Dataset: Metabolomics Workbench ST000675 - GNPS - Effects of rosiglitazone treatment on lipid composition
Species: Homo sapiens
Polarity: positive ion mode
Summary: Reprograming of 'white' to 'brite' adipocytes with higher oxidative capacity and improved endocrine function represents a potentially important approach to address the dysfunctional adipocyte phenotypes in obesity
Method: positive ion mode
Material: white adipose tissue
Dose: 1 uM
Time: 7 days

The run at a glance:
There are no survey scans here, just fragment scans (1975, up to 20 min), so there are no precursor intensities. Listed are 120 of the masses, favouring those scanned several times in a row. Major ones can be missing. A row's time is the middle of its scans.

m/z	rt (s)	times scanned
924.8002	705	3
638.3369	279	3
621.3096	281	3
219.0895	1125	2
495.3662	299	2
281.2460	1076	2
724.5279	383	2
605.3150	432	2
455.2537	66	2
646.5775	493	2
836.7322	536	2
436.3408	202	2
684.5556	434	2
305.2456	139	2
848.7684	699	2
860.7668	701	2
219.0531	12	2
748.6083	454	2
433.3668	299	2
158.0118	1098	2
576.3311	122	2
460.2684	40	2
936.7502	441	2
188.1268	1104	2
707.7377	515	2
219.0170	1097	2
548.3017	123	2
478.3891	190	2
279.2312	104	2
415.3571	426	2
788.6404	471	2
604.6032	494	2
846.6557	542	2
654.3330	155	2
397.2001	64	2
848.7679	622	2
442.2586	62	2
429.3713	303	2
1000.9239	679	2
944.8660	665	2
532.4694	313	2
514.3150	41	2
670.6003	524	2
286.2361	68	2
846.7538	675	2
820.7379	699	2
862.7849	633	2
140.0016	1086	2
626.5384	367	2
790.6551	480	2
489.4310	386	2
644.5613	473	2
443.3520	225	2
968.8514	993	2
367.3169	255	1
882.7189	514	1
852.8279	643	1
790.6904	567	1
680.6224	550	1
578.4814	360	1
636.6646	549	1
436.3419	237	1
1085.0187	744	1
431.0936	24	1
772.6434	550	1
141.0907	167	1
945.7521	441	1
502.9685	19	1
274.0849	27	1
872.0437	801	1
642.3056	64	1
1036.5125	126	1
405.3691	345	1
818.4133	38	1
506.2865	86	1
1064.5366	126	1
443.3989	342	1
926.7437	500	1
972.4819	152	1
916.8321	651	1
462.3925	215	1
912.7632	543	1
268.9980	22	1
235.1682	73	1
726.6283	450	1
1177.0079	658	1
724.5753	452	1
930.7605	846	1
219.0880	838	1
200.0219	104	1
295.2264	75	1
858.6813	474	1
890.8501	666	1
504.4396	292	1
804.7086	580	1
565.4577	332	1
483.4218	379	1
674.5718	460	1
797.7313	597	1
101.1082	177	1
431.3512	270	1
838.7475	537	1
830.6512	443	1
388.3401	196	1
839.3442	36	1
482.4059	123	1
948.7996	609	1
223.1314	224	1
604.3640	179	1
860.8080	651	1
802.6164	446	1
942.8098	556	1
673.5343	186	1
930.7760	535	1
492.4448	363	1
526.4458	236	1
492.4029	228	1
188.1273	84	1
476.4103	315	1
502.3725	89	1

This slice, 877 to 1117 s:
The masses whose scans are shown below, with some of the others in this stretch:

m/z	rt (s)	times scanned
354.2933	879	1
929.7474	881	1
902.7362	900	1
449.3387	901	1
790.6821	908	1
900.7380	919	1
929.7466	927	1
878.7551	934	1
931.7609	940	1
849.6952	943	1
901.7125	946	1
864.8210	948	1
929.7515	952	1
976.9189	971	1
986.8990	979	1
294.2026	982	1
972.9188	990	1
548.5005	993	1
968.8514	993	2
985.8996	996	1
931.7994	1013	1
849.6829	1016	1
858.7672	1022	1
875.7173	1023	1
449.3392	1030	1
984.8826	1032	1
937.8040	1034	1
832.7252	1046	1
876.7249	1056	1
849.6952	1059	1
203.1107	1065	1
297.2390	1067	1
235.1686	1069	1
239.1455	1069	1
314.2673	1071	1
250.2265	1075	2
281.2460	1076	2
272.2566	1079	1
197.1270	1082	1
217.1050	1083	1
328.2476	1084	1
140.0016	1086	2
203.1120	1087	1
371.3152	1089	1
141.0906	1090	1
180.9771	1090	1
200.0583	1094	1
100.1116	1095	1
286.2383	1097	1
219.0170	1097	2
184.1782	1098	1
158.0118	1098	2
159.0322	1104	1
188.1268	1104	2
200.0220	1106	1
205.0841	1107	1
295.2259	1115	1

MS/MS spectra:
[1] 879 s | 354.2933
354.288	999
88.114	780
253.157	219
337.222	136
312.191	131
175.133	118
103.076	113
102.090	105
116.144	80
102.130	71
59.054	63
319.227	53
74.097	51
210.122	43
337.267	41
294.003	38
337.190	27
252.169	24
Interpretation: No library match. Formula: undetermined. Low-mass fragments fit 116.144 C7H18N+, 88.114 C5H14N+, 74.097 C4H12N+.

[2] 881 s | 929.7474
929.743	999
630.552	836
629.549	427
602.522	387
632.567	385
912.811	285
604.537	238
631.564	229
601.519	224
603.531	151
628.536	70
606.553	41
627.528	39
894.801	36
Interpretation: Tentative composition C59H102NaO6+. (p = 0.59).
Peak formulas, by exact mass: 627.528 C39H72NaO4+

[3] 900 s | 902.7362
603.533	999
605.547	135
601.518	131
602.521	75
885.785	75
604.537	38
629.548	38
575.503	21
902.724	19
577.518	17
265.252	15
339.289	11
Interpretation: C55H100NO8+; most likely C55H96O8 as [M+NH4]+. No structure assigned. (p = 0.88).
Peak formulas, by exact mass: 601.518 C39H69O4+; 603.533 C39H71O4+; 605.547 C39H73O4+

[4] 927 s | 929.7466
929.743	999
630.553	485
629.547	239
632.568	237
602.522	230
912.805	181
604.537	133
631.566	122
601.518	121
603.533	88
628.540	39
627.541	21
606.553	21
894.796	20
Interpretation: Tentative composition C59H102NaO6+. (p = 0.59).
Peak formulas, by exact mass: 627.541 C41H71O4+

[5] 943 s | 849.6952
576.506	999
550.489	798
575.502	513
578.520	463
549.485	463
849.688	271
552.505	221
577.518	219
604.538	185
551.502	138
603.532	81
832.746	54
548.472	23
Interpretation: Tentative composition C53H94NaO6+.

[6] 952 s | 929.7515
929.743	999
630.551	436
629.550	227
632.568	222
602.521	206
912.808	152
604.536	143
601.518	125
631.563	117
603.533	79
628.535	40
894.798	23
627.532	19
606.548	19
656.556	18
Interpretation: Tentative composition C59H102NaO6+. (p = 0.59)

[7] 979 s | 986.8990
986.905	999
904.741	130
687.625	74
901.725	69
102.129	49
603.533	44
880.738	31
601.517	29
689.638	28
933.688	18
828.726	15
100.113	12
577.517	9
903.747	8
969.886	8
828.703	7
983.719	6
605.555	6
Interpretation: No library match. Formula: undetermined. Low-mass fragments fit 102.129 C6H16N+, 100.113 C6H14N+.

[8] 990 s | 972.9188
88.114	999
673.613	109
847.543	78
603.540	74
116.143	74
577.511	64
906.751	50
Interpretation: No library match. Formula: undetermined. Low-mass fragments fit 116.143 C7H18N+, 88.114 C5H14N+.

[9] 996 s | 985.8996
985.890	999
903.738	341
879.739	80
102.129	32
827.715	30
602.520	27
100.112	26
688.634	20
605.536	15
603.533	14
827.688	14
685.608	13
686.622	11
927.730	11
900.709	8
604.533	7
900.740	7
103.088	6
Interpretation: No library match. Formula: undetermined. Low-mass fragments fit 102.129 C6H16N+, 100.112 C6H14N+.

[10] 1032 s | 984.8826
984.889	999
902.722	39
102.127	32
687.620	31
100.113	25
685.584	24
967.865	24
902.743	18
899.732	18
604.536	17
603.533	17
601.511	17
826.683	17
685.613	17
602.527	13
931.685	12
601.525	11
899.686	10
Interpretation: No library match. Formula: undetermined. Low-mass fragments fit 102.127 C6H16N+, 100.113 C6H14N+.

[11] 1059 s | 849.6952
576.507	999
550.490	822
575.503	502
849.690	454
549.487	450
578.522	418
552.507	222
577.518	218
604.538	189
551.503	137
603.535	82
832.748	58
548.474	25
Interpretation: Tentative composition C53H94NaO6+.

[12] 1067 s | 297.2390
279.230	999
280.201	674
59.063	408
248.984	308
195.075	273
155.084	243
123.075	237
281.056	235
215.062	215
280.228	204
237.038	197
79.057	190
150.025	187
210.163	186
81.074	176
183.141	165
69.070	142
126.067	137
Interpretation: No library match. Formula: undetermined. Losses from the precursor: H2O to 279.230. Low-mass fragments fit 69.070 C5H9+.

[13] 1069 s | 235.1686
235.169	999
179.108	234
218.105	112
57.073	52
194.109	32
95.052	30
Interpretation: C15H23O2+; most likely C15H22O2 as [M+H]+. No structure assigned. (p = 0.92).
Peak formulas, by exact mass: 179.108 C11H15O2+ (loss of C4H8); 235.169 precursor
Candidates for C15H22O2 [M+H]+, with the chance of each: CCc1ccc(C(=O)OC(CC)C(C)C)cc1, p=0.19; 3,5-Di-tert-butylsalicylaldehyde, CC(C)(C)c1cc(C=O)c(O)c(C(C)(C)C)c1, p=0.05; other, p=0.76

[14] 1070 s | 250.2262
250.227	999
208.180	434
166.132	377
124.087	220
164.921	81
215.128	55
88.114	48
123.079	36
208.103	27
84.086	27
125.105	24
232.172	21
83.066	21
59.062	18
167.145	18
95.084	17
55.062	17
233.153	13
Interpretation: C15H28N3+; most likely C15H27N3 as [M+H]+. No structure assigned. This scan alone may not settle the call. (p = 0.81).
Peak formulas, by exact mass: 59.062 C2H7N2+; 124.087 C6H10N3+; 208.180 C12H22N3+ (loss of C3H6); 250.227 precursor

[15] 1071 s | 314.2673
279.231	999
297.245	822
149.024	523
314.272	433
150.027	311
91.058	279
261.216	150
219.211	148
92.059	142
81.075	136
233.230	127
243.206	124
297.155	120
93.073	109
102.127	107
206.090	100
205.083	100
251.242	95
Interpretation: Tentative composition C18H36NO3+. This scan alone may not settle the call.

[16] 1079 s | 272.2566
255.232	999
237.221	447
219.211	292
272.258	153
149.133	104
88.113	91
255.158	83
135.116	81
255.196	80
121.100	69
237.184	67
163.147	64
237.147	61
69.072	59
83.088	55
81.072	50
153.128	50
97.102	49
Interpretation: Composition C16H34NO2+; not identified further. (p = 1.00).
Peak formulas, by exact mass: 97.102 C7H13+; 135.116 C10H15+; 149.133 C11H17+; 219.211 C16H27+ (loss of 2 H2O + NH3); 237.221 C16H29O+ (loss of H2O + NH3); 255.232 C16H31O2+ (loss of NH3); 272.258 precursor

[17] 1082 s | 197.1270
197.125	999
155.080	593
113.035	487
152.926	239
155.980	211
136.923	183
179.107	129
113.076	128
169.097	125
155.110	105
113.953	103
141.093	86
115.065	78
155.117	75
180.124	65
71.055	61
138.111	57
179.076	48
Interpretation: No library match. Formula: undetermined. Losses from the precursor: C2H4 to 169.097, C2H2O to 155.117, C3H6 to 155.080.

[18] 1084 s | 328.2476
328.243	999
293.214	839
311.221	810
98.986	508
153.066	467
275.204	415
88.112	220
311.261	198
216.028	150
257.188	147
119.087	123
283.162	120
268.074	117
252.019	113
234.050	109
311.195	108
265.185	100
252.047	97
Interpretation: Tentative composition C18H34NO4+.

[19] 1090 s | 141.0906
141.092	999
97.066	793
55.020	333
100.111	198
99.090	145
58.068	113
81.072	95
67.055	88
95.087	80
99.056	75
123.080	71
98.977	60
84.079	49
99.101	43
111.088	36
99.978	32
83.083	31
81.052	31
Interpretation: Composition C8H13O2+; not identified further. (p = 0.98).
Peak formulas, by exact mass: 67.055 C5H7+ (loss of C3H6O2); 95.087 C7H11+ (loss of CH2O2); 97.066 C6H9O+ (loss of C2H4O); 123.080 C8H11O+ (loss of H2O); 141.092 precursor

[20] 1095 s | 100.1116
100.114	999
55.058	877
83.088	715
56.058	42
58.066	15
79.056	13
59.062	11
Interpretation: Composition C6H14N+; not identified further. This scan alone may not settle the call.

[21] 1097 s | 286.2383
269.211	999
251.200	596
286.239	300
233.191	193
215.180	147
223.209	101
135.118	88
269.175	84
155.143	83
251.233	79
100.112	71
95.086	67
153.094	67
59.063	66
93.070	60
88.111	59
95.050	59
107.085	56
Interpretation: Tentative composition C16H32NO3+. (p = 0.80).
Peak formulas, by exact mass: 88.111 C5H14N+; 93.070 C7H9+; 95.050 C6H7O+; 95.086 C7H11+; 100.112 C6H14N+; 107.085 C8H11+; 135.118 C10H15+; 155.143 C10H19O+; 215.180 C16H23+; 233.191 C16H25O+ (loss of 2 H2O + NH3); 251.200 C16H27O2+ (loss of H2O + NH3); 269.211 C16H29O3+ (loss of NH3); 286.239 precursor

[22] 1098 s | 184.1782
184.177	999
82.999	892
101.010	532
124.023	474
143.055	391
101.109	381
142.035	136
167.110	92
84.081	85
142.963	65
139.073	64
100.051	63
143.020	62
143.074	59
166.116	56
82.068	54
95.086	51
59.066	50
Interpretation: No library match. Formula: undetermined.

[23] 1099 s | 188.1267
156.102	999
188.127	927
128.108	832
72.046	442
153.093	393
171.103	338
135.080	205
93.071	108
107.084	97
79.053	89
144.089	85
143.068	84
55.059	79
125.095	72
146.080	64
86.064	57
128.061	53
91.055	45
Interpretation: Composition C9H18NO3+; not identified further. (p = 0.99).
Peak formulas, by exact mass: 72.046 C3H6NO+; 79.053 C6H7+; 91.055 C7H7+; 93.071 C7H9+; 107.084 C8H11+; 125.095 C8H13O+ (loss of CH5NO2); 128.108 C7H14NO+ (loss of C2H4O2); 135.080 C9H11O+ (loss of 2 H2O + NH3); 156.102 C8H14NO2+ (loss of CH4O); 171.103 C9H15O3+ (loss of NH3); 188.127 precursor

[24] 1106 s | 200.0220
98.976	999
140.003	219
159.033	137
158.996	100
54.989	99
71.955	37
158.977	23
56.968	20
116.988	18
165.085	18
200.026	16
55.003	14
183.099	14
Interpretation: Reads as calcium adduct ion (CaC6H10NO4+). (p = 0.80)

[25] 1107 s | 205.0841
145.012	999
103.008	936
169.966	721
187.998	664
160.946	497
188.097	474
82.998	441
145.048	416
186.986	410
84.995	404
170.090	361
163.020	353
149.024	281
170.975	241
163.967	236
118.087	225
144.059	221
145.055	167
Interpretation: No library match. Formula: undetermined. Low-mass fragments fit 118.087 C5H12NO2+.

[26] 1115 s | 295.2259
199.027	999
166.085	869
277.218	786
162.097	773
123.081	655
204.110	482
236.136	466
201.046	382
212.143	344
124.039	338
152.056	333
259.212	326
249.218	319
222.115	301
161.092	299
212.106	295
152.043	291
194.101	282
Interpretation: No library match. Formula: undetermined.

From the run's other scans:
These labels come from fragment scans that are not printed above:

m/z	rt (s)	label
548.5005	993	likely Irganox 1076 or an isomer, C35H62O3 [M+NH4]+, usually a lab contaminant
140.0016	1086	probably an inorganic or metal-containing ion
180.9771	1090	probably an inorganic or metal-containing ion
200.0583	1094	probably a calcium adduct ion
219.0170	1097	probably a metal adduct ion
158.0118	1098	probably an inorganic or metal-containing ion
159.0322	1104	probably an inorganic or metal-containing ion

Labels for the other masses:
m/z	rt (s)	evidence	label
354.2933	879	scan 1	unlabelled
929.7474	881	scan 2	tentatively C59H102NaO6+
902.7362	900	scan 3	probably C55H96O8 [M+NH4]+
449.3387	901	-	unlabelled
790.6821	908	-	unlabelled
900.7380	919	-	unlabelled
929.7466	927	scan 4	tentatively C59H102NaO6+
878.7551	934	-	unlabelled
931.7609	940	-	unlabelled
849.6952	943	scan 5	tentatively C53H94NaO6+
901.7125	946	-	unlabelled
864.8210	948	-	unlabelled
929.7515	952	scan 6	tentatively C59H102NaO6+
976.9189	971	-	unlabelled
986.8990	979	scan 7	unlabelled
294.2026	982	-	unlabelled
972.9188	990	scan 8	unlabelled
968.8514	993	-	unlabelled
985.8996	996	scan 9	unlabelled
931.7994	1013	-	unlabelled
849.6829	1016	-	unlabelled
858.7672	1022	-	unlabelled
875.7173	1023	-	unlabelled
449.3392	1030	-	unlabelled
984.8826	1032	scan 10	unlabelled
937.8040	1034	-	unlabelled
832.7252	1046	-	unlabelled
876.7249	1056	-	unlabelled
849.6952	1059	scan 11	tentatively C53H94NaO6+
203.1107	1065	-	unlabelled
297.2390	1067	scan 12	unlabelled
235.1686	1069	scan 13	probably C15H22O2 [M+H]+
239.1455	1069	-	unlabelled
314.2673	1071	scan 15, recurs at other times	tentatively C18H36NO3+ (perhaps background, or a peak's tail)
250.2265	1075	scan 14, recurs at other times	probably C15H27N3 [M+H]+ (perhaps background, or a peak's tail)
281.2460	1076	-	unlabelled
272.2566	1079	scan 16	C16H34NO2+
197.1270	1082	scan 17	unlabelled
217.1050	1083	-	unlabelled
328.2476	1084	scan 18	tentatively C18H34NO4+
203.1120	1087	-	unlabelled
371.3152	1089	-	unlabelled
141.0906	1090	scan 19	C8H13O2+
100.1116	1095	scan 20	probably C6H14N+
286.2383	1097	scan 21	tentatively C16H32NO3+
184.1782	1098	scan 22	unlabelled
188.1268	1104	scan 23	C9H18NO3+
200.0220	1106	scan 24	probably a calcium adduct ion
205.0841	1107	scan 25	unlabelled
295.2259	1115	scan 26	unlabelled